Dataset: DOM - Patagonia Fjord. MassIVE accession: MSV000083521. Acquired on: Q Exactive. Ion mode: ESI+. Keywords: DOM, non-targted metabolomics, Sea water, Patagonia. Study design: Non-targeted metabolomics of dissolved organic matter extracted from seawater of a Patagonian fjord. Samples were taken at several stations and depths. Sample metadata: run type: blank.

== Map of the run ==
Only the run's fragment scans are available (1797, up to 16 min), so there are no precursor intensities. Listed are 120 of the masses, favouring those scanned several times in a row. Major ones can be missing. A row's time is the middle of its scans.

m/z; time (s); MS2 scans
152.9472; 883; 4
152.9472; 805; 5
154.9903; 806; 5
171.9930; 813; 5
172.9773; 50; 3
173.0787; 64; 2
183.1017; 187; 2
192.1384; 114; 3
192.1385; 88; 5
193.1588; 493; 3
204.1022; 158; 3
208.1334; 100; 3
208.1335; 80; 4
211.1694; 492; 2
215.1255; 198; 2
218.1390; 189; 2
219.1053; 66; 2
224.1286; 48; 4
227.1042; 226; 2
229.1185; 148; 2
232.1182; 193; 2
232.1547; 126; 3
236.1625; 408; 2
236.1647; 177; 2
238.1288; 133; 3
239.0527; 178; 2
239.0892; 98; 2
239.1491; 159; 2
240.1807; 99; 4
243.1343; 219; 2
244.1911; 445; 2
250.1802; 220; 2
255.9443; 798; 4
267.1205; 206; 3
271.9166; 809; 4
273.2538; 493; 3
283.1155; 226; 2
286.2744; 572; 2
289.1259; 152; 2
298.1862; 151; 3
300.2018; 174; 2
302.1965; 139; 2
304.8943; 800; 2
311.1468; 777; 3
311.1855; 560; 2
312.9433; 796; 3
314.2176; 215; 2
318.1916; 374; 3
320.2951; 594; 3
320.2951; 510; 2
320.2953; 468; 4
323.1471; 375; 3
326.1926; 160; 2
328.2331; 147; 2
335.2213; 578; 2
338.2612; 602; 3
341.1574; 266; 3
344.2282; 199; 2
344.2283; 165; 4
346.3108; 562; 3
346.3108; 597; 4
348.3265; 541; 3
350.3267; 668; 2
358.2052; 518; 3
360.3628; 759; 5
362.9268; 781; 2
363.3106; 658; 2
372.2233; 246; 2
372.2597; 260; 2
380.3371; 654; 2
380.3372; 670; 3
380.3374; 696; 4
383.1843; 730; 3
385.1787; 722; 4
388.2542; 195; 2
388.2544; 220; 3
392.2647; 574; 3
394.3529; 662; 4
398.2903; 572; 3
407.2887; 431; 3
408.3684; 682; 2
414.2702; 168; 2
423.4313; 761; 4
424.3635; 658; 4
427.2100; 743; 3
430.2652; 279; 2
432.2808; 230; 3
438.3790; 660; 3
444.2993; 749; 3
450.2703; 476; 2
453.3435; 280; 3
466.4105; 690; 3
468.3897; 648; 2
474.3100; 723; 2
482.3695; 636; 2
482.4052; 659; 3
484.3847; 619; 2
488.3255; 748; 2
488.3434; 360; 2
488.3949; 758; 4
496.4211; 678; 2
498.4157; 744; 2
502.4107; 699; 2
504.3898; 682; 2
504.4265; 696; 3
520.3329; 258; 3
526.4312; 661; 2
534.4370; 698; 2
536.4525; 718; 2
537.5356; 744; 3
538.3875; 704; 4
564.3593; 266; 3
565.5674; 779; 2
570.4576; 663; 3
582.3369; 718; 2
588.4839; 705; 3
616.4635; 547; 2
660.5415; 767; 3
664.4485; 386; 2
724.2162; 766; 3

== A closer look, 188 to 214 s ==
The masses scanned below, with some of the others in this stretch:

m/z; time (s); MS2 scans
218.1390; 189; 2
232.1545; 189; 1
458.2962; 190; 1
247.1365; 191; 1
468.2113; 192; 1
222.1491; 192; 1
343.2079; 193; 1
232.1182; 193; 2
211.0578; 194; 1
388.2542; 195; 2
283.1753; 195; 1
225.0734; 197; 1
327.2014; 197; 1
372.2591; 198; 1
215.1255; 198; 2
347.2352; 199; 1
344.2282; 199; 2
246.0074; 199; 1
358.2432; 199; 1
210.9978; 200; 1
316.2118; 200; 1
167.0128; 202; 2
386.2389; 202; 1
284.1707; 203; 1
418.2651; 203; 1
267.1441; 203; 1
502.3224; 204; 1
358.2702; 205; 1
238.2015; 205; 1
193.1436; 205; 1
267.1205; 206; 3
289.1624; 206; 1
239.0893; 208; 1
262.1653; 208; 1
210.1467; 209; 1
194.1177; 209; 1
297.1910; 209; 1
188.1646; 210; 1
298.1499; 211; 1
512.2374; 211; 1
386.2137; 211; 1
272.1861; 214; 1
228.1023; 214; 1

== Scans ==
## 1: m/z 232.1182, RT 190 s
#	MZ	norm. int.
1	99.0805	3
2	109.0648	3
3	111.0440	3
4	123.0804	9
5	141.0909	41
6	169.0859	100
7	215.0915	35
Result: The ion is C10H18NO5+. (p = 1.00).
Peaks:
  123.0804 = C8H11O+
  141.0909 = C8H13O2+ loss of C2H5NO3
  169.0859 = C9H13O3+ loss of CH5NO2
  215.0915 = C10H15O5+ loss of NH3

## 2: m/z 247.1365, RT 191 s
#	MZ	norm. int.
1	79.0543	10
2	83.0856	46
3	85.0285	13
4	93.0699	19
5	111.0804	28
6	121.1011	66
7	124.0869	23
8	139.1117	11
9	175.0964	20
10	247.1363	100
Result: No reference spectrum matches. Tentative formulas, best first: C12H23O3S+, score 0.57. Assuming C12H23O3S+: peaks explained: 139.1117 C9H15O+, 121.1011 C9H13+, 111.0804 C7H11O+, 93.0699 C7H9+, 85.0285 C4H5O2+, 83.0856 C6H11+, 79.0543 C6H7+.

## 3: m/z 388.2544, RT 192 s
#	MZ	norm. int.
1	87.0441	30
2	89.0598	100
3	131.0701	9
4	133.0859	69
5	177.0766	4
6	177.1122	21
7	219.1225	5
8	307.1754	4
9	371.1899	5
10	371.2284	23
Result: [M+NH4]+ of C16H34O9, probably Octaethylene glycol, OCCOCCOCCOCCOCCOCCOCCOCCO. (p = 0.88).
Structure candidates for C16H34O9 [M+NH4]+, most likely first:
  88% Octaethylene glycol, OCCOCCOCCOCCOCCOCCOCCOCCO
  12% something else
Peaks:
  87.0441 = C4H7O2+
  89.0598 = C4H9O2+ (*CCOCCO)
  131.0701 = C6H11O3+
  133.0859 = C6H13O3+ (*CCOCCOCCO)
  177.0766 = C7H13O5+
  177.1122 = C8H17O4+ (*CCOCCOCCOCCO)
  307.1754 = C14H27O7+
  371.2284 = C16H35O9+ loss of NH3

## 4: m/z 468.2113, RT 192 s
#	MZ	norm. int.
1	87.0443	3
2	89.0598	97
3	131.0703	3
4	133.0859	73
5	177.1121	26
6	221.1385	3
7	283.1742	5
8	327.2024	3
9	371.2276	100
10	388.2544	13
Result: Tentatively O=S(=O)(O)OCCOCCOCCOCCOCCOCCOCCOCCO (C16H34O12S, [M+NH4]+). (p = 0.66).
Structure candidates for C16H34O12S [M+NH4]+, most likely first:
  66% O=S(=O)(O)OCCOCCOCCOCCOCCOCCOCCOCCO
  34% something else
Peaks:
  89.0598 = C4H9O2+
  133.0859 = C6H13O3+
  177.1121 = C8H17O4+
  283.1742 = C12H27O7+
  371.2276 = C16H35O9+ loss of H3NO3S

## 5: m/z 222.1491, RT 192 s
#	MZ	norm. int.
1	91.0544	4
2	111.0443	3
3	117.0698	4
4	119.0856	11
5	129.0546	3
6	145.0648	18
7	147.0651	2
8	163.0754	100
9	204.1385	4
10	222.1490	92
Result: The ion is C13H20NO2+. (p = 1.00).
Peaks:
  119.0856 = C9H11+
  145.0648 = C10H9O+
  163.0754 = C10H11O2+ loss of C3H9N
  204.1385 = C13H18NO+ loss of H2O
  222.1490 = C13H20NO2+ (precursor)

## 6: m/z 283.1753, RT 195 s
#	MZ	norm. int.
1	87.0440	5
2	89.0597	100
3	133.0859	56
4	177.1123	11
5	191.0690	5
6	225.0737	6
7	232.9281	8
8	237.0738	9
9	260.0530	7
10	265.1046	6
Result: The ion is C12H27O7+. May be an in-source fragment. (p = 1.00).
Peaks:
  87.0440 = C4H7O2+
  89.0597 = C4H9O2+
  133.0859 = C6H13O3+
  177.1123 = C8H17O4+

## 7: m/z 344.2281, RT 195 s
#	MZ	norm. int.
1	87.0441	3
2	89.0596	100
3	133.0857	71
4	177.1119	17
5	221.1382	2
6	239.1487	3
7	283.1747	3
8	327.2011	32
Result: C14H30O8, seen as [M+NH4]+; assigned to heptaethylene glycol, OCCOCCOCCOCCOCCOCCOCCO. (p = 0.96). Likely class: Organooxygen compounds.
Structure candidates for C14H30O8 [M+NH4]+, most likely first:
  96% heptaethylene glycol, OCCOCCOCCOCCOCCOCCOCCO
  4% something else
Peaks:
  89.0596 = C4H9O2+ (*CCOCCO)
  133.0857 = C6H13O3+ (*CCOCCOCCO)
  177.1119 = C8H17O4+ (*CCOCCOCCOCCO)
  327.2011 = C14H31O8+ loss of NH3

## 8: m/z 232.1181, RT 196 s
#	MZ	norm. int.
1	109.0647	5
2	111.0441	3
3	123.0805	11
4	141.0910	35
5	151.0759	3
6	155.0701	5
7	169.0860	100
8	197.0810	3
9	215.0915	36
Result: The ion is C10H18NO5+. (p = 1.00).
Peaks:
  109.0647 = C7H9O+
  123.0805 = C8H11O+
  141.0910 = C8H13O2+ loss of C2H5NO3
  155.0701 = C8H11O3+ loss of C2H7NO2
  169.0860 = C9H13O3+ loss of CH5NO2
  215.0915 = C10H15O5+ loss of NH3

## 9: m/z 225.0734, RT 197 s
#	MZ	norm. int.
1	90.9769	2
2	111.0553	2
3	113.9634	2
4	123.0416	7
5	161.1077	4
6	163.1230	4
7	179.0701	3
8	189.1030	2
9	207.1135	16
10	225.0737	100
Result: Tentative composition C9H14NaO5+. This scan alone may not settle the call.

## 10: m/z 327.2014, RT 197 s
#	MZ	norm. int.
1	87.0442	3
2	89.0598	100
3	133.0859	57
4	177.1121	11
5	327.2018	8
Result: Elutes with scan 7, and the two masses fit one molecule, C14H30O8, as [M+NH4]+ there and [M+H]+ here. That would make the ion C14H31O8+.
Peaks:
  89.0598 = C4H9O2+
  133.0859 = C6H13O3+
  177.1121 = C8H17O4+
  327.2018 = C14H31O8+ (precursor)

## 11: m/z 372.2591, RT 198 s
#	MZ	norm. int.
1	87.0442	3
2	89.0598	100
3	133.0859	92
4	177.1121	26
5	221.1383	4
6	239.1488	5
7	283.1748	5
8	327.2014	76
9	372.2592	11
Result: Ion C16H38NO8+, likely [M+NH4]+ of C16H34O8; structure open. (p = 0.96).
Structure candidates for C16H34O8 [M+NH4]+, most likely first:
  20% CCOCCOCCOCCOCCOCCOCCOCCO
  80% something else
Peaks:
  89.0598 = C4H9O2+
  133.0859 = C6H13O3+
  177.1121 = C8H17O4+
  239.1488 = C10H23O6+
  283.1748 = C12H27O7+ loss of C4H11NO
  327.2014 = C14H31O8+ loss of C2H7N
  372.2592 = C16H38NO8+ (precursor)

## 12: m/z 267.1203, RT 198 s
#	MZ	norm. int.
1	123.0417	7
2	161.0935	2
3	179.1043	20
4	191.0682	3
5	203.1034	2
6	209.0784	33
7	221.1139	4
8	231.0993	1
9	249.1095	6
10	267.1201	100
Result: Ion C12H20NaO5+, likely [M+Na]+ of C12H20O5; structure open. (p = 0.90).
Peaks:
  123.0417 = C5H8NaO2+
  161.0935 = C9H14NaO+
  179.1043 = C9H16NaO2+ loss of C3H4O3
  191.0682 = C9H12NaO3+ loss of C3H8O2
  203.1034 = C11H16NaO2+ loss of CH2O2 + H2O
  209.0784 = C9H14NaO4+ loss of C3H6O
  221.1139 = C11H18NaO3+ loss of CH2O2
  249.1095 = C12H18NaO4+ loss of H2O
  267.1201 = C12H20NaO5+ (precursor)

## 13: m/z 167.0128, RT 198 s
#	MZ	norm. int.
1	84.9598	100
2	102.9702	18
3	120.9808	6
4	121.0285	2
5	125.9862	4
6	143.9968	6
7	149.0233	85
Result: Likely inorganic or metal-containing ion. This scan alone may not settle the call. (p = 0.78)

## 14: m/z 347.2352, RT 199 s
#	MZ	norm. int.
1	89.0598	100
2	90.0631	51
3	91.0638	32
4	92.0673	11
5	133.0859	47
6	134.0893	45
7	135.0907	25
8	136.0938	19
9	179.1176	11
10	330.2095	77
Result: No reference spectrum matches. No formula scored well. Neutral losses: NH3 to 330.2095. Small ions: 133.0859 C6H13O3+, 89.0598 C4H9O2+.

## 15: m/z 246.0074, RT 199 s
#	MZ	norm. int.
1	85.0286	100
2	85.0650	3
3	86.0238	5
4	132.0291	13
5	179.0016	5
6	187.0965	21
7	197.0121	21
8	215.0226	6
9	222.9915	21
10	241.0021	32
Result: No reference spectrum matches. No formula scored well. Small ions: 86.0238 C3H4NO2+, 85.0286 C4H5O2+.

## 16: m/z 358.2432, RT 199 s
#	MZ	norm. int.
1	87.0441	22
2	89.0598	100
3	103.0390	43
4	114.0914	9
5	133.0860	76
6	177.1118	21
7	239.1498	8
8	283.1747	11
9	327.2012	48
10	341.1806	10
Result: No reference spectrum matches. No formula scored well. Neutral losses: CH5N to 327.2012. Small ions: 133.0860 C6H13O3+, 114.0914 C6H12NO+, 103.0390 C4H7O3+, 89.0598 C4H9O2+, 87.0441 C4H7O2+.

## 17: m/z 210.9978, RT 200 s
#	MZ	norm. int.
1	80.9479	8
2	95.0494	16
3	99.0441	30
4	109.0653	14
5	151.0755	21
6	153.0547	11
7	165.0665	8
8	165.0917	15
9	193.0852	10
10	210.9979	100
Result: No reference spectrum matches. No formula scored well.

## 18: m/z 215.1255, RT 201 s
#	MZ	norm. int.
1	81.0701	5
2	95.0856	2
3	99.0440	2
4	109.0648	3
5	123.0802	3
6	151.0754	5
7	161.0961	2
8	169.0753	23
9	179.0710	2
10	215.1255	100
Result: Tentative composition C9H20NaO4+. Another ion of the same compound would help confirm this.

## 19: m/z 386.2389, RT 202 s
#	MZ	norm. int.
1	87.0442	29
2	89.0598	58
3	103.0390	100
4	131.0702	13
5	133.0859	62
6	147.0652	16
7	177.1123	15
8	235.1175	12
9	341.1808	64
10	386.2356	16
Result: Ion C16H36NO9+, likely [M+NH4]+ of C16H32O9; structure open. (p = 0.97).
Structure candidates for C16H32O9 [M+NH4]+, most likely first:
  14% CCOC(=O)COCCOCCOCCOCCOCCOCCO
  86% something else
Peaks:
  87.0442 = C4H7O2+
  89.0598 = C4H9O2+
  103.0390 = C4H7O3+
  131.0702 = C6H11O3+
  133.0859 = C6H13O3+
  147.0652 = C6H11O4+
  177.1123 = C8H17O4+
  341.1808 = C14H29O9+ loss of C2H7N
  386.2356 = C16H36NO9+ (precursor)

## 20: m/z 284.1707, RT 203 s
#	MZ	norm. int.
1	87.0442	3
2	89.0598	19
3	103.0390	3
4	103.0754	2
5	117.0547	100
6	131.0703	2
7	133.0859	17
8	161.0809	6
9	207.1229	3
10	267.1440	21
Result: Tentatively COC(=O)COCCOCCOCCOCCO (C11H22O7, [M+NH4]+). (p = 0.69).
Structure candidates for C11H22O7 [M+NH4]+, most likely first:
  69% COC(=O)COCCOCCOCCOCCO
  31% something else
Peaks:
  89.0598 = C4H9O2+
  117.0547 = C5H9O3+
  133.0859 = C6H13O3+
  267.1440 = C11H23O7+ loss of NH3

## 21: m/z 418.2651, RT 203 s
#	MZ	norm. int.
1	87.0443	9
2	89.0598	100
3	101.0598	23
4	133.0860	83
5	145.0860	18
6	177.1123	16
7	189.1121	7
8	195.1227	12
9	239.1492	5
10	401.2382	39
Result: Ion C17H40NO10+, likely [M+NH4]+ of C17H36O10; structure open. (p = 1.00).
Structure candidates for C17H36O10 [M+NH4]+, most likely first:
  8% OCCOCCOCCOCCOCCOCC(O)COCCOCCO (in silico)
  7% OCCOCCOCCOCCOCC(O)COCCOCCOCCO (in silico)
  85% something else
Peaks:
  87.0443 = C4H7O2+
  89.0598 = C4H9O2+
  101.0598 = C5H9O2+
  133.0860 = C6H13O3+
  145.0860 = C7H13O3+
  177.1123 = C8H17O4+
  189.1121 = C9H17O4+
  195.1227 = C8H19O5+
  239.1492 = C10H23O6+
  401.2382 = C17H37O10+ loss of NH3

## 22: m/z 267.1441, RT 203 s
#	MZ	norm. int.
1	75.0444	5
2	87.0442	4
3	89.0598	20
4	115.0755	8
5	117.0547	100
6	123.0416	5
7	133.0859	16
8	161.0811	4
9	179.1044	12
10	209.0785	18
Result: Appears at about the same time as scan 20, and the two masses fit one molecule, C11H22O7, as [M+NH4]+ there and [M+H]+ here. So this ion is probably C11H23O7+.
Structure candidates for C11H22O7 [M+H]+, most likely first:
  37% COC(=O)COCCOCCOCCOCCO
  63% something else
Peaks:
  75.0444 = C3H7O2+
  87.0442 = C4H7O2+
  89.0598 = C4H9O2+
  115.0755 = C6H11O2+
  117.0547 = C5H9O3+
  133.0859 = C6H13O3+

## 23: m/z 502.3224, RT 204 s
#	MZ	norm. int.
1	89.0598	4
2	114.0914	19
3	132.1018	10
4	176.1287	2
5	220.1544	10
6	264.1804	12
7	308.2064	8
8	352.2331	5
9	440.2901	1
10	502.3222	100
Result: Tentative composition C22H48NO11+. (p = 0.67).
Peaks:
  89.0598 = C4H9O2+
  114.0914 = C6H12NO+
  132.1018 = C6H14NO2+
  176.1287 = C8H18NO3+
  220.1544 = C10H22NO4+
  264.1804 = C12H26NO5+
  308.2064 = C14H30NO6+
  352.2331 = C16H34NO7+
  502.3222 = C22H48NO11+ (precursor)

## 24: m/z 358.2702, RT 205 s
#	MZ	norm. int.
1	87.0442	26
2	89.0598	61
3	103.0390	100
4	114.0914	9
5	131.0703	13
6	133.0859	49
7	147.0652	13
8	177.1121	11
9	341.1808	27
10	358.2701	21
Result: Tentatively 6-[6-(6-aminohexanoylamino)hexanoylamino]hexanoic acid, NCCCCCC(=O)NCCCCCC(=O)NCCCCCC(=O)O (C18H35N3O4, [M+H]+). (p = 0.51).
Structure candidates for C18H35N3O4 [M+H]+, most likely first:
  51% 6-[6-(6-aminohexanoylamino)hexanoylamino]hexanoic acid, NCCCCCC(=O)NCCCCCC(=O)NCCCCCC(=O)O
  49% something else
Peaks:
  87.0442 = C4H7O2+
  103.0390 = C4H7O3+
  114.0914 = C6H12NO+
  131.0703 = C6H11O3+
  147.0652 = C6H11O4+
  358.2701 = C18H36N3O4+ (precursor)

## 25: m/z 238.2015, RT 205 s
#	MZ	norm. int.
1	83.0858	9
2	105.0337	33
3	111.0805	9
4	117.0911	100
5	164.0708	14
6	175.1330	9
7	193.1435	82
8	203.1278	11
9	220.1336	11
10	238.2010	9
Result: Tentative composition C11H28NO4+. (p = 0.67).
Structure candidates for C11H24O4 [M+NH4]+, most likely first:
  12% 1-[1-(1-ethoxypropan-2-yloxy)propan-2-yloxy]propan-2-ol, CCOCC(C)OCC(C)OCC(C)O
  5% 3-[3-(3-ethoxypropoxy)propoxy]propan-1-ol, CCOCCCOCCCOCCCO
  83% something else
Peaks:
  83.0858 = C6H11+
  111.0805 = C7H11O+
  117.0911 = C6H13O2+
  175.1330 = C9H19O3+
  193.1435 = C9H21O4+ loss of C2H7N
  238.2010 = C11H28NO4+ (precursor)

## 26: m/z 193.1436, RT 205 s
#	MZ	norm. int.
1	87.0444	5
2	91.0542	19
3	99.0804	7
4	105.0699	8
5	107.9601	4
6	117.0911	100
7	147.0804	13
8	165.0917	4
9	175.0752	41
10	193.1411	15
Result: Ion C9H21O4+, likely [M+H]+ of C9H20O4; structure open. (p = 0.92).
Peaks:
  87.0444 = C4H7O2+
  91.0542 = C7H7+
  99.0804 = C6H11O+
  105.0699 = C8H9+
  117.0911 = C6H13O2+ loss of C3H8O2

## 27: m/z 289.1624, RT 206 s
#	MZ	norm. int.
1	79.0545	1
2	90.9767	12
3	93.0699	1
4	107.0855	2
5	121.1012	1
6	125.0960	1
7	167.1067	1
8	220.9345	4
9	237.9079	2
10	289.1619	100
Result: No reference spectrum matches. No formula scored well. Small ions: 121.1012 C9H13+, 107.0855 C8H11+, 93.0699 C7H9+, 79.0545 C6H7+.

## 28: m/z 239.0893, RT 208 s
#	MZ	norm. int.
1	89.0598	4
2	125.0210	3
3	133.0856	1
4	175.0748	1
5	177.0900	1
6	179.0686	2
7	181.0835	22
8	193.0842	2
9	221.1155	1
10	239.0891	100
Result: Tentative composition C10H16NaO5+. (p = 0.83).
Peaks:
  89.0598 = C4H9O2+
  125.0210 = C4H6NaO3+
  133.0856 = C6H13O3+
  179.0686 = C8H12NaO3+ loss of C2H4O2
  181.0835 = C8H14NaO3+ loss of C2H2O2
  193.0842 = C9H14NaO3+ loss of CH2O2
  239.0891 = C10H16NaO5+ (precursor)

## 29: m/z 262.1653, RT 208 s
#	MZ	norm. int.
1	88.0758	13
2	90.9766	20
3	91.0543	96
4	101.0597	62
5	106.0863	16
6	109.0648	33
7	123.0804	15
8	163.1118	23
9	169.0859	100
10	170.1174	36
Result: Comes out with scan 12, and the two masses fit one molecule, C12H20O5, as [M+Na]+ there and [M+NH4]+ here. So this ion is probably C12H24NO5+.
Peaks:
  91.0543 = C7H7+
  101.0597 = C5H9O2+
  109.0648 = C7H9O+
  123.0804 = C8H11O+
  163.1118 = C11H15O+
  169.0859 = C9H13O3+
  170.1174 = C9H16NO2+ loss of C3H8O3

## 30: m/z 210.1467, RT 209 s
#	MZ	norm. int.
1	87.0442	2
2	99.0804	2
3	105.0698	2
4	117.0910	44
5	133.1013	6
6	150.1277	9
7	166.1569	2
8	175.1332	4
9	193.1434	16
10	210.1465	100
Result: Ion C10H21NNaO2+, likely [M+Na]+ of C10H21NO2; structure open. Another ion of the same compound would help confirm this. (p = 0.92).
Peaks:
  99.0804 = C6H11O+
  105.0698 = C8H9+
  117.0910 = C6H13O2+ loss of C4H8NNa
  133.1013 = C10H13+
  150.1277 = C10H16N+
  210.1465 = C10H21NNaO2+ (precursor)

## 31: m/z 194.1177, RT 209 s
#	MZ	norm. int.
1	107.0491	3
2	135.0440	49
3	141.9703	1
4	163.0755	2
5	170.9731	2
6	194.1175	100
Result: The ion is C11H16NO2+. (p = 0.99).
Peaks:
  107.0491 = C7H7O+ loss of C4H9NO
  135.0440 = C8H7O2+ loss of C3H9N
  194.1175 = C11H16NO2+ (precursor)

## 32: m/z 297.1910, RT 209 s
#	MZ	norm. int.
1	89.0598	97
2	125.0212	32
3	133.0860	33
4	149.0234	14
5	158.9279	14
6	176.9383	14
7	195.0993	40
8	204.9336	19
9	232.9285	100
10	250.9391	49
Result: Ion C13H29O7+, likely [M+H]+ of C13H28O7; structure open.

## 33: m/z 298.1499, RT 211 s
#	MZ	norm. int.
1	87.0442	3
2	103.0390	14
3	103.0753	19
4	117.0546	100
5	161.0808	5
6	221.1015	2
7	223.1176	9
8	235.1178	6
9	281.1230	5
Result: The ion is C11H24NO8+. (p = 1.00).
Peaks:
  103.0390 = C4H7O3+
  103.0753 = C5H11O2+
  117.0546 = C5H9O3+
  161.0808 = C7H13O4+
  223.1176 = C9H19O6+ loss of C2H5NO2
  235.1178 = C10H19O6+ loss of CH5NO2
  281.1230 = C11H21O8+ loss of NH3

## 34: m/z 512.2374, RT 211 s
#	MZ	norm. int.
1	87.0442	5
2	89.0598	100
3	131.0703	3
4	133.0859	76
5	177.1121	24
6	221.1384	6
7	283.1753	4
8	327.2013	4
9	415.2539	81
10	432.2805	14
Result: [M+NH4]+ of C18H38O13S, probably O=S(=O)(O)OCCOCCOCCOCCOCCOCCOCCOCCOCCO. (p = 0.72).
Structure candidates for C18H38O13S [M+NH4]+, most likely first:
  72% O=S(=O)(O)OCCOCCOCCOCCOCCOCCOCCOCCOCCO
  28% something else
Peaks:
  87.0442 = C4H7O2+
  89.0598 = C4H9O2+ (*CCOCCO)
  133.0859 = C6H13O3+ (*CCOCCOCCO)
  177.1121 = C8H17O4+ (*CCOCCOCCOCCO)
  221.1384 = C10H21O5+ (*CCOCCOCCOCCOCCO)
  327.2013 = C14H31O8+ (*OCCOCCOCCOCCOCCOCCOCCO)
  415.2539 = C18H39O10+ (*OCCOCCOCCOCCOCCOCCOCCOCCOCCO)

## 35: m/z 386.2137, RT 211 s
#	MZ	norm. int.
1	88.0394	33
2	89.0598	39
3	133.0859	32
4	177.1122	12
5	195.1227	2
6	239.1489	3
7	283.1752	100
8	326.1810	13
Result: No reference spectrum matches. No formula scored well. Small ions: 133.0859 C6H13O3+, 89.0598 C4H9O2+, 88.0394 C3H6NO2+.

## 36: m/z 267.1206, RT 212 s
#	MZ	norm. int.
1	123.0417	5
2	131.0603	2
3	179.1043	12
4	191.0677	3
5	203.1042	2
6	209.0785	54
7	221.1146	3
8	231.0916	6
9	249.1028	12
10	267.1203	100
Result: Ion C12H20NaO5+, likely [M+Na]+ of C12H20O5; structure open. (p = 0.87).
Peaks:
  123.0417 = C5H8NaO2+
  179.1043 = C9H16NaO2+ loss of C3H4O3
  191.0677 = C9H12NaO3+ loss of C3H8O2
  209.0785 = C9H14NaO4+ loss of C3H6O
  221.1146 = C11H18NaO3+ loss of CH2O2
  267.1203 = C12H20NaO5+ (precursor)

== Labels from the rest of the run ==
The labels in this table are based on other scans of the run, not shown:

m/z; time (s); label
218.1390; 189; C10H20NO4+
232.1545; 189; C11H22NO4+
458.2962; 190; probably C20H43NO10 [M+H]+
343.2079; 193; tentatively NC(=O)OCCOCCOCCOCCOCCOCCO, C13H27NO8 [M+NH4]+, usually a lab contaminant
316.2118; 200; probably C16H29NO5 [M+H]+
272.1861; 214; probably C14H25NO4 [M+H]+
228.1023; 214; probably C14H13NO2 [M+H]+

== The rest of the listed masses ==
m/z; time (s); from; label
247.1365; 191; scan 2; unlabelled
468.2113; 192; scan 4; tentatively O=S(=O)(O)OCCOCCOCCOCCOCCOCCOCCOCCO, C16H34O12S [M+NH4]+, usually a lab contaminant
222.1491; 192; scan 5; C13H20NO2+
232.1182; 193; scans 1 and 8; C10H18NO5+
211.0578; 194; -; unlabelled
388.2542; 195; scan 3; likely Octaethylene glycol, C16H34O9 [M+NH4]+, usually a lab contaminant
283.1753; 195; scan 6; C12H27O7+, in a PEG-type series, so probably a contaminant
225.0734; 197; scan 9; tentatively C9H14NaO5+
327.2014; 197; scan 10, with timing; probably [M+H]+ of the molecule that gives 344.2282 (heptaethylene glycol), usually a lab contaminant
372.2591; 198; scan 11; probably C16H34O8 [M+NH4]+, in a PEG-type series, so probably a contaminant
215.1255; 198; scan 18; tentatively C9H20NaO4+
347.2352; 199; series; probably an ethoxylated polymer, in a series with steps of C2H4O
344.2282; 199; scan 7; heptaethylene glycol, C14H30O8 [M+NH4]+, usually a lab contaminant
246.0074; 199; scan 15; unlabelled
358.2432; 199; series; probably an ethoxylated polymer, in a series with steps of C2H4O
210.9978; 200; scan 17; unlabelled
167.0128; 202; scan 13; probably an inorganic or metal-containing ion
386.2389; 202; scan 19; probably C16H32O9 [M+NH4]+, in a PEG-type series, so probably a contaminant
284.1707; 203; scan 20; tentatively COC(=O)COCCOCCOCCOCCO, C11H22O7 [M+NH4]+, usually a lab contaminant
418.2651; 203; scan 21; probably C17H36O10 [M+NH4]+, in a PEG-type series, so probably a contaminant
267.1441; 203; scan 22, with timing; probably [M+H]+ of the molecule that gives 284.1707 (tentatively COC(=O)COCCOCCOCCOCCO), usually a lab contaminant
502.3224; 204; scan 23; tentatively C22H48NO11+
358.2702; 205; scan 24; tentatively 6-[6-(6-aminohexanoylamino)hexanoylamino]hexanoic acid, C18H35N3O4 [M+H]+, usually a lab contaminant
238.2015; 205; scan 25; tentatively C11H28NO4+
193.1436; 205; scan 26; probably C9H20O4 [M+H]+
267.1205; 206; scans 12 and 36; probably C12H20O5 [M+Na]+
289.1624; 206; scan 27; unlabelled
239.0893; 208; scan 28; tentatively C10H16NaO5+
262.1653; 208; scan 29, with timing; probably [M+NH4]+ of the molecule that gives 267.1205 (C12H20O5)
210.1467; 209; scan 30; probably C10H21NO2 [M+Na]+
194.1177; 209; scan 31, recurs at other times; C11H16NO2+ (perhaps background, or a peak's tail)
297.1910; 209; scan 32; probably C13H28O7 [M+H]+
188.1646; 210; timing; probably [M+H]+ of the molecule that gives 210.1467 (C10H21NO2)
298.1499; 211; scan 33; C11H24NO8+
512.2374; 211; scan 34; likely O=S(=O)(O)OCCOCCOCCOCCOCCOCCOCCOCCOCCO, C18H38O13S [M+NH4]+, usually a lab contaminant
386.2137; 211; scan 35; unlabelled

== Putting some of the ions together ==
- At 199 s, 2 masses probably come from one molecule, heptaethylene glycol (C14H30O8), usually a lab contaminant: 344.2282 [M+NH4]+ and 327.2014 [M+H]+.
- At 203 s, 2 masses probably come from one molecule, tentatively COC(=O)COCCOCCOCCOCCO (C11H22O7), usually a lab contaminant: 284.1707 [M+NH4]+ and 267.1441 [M+H]+.
- At 206 s, 2 masses probably come from one molecule, C12H20O5: 267.1205 [M+Na]+ and 262.1653 [M+NH4]+.
- At 209 s, 2 masses probably come from one molecule, C10H21NO2: 210.1467 [M+Na]+ and 188.1646 [M+H]+.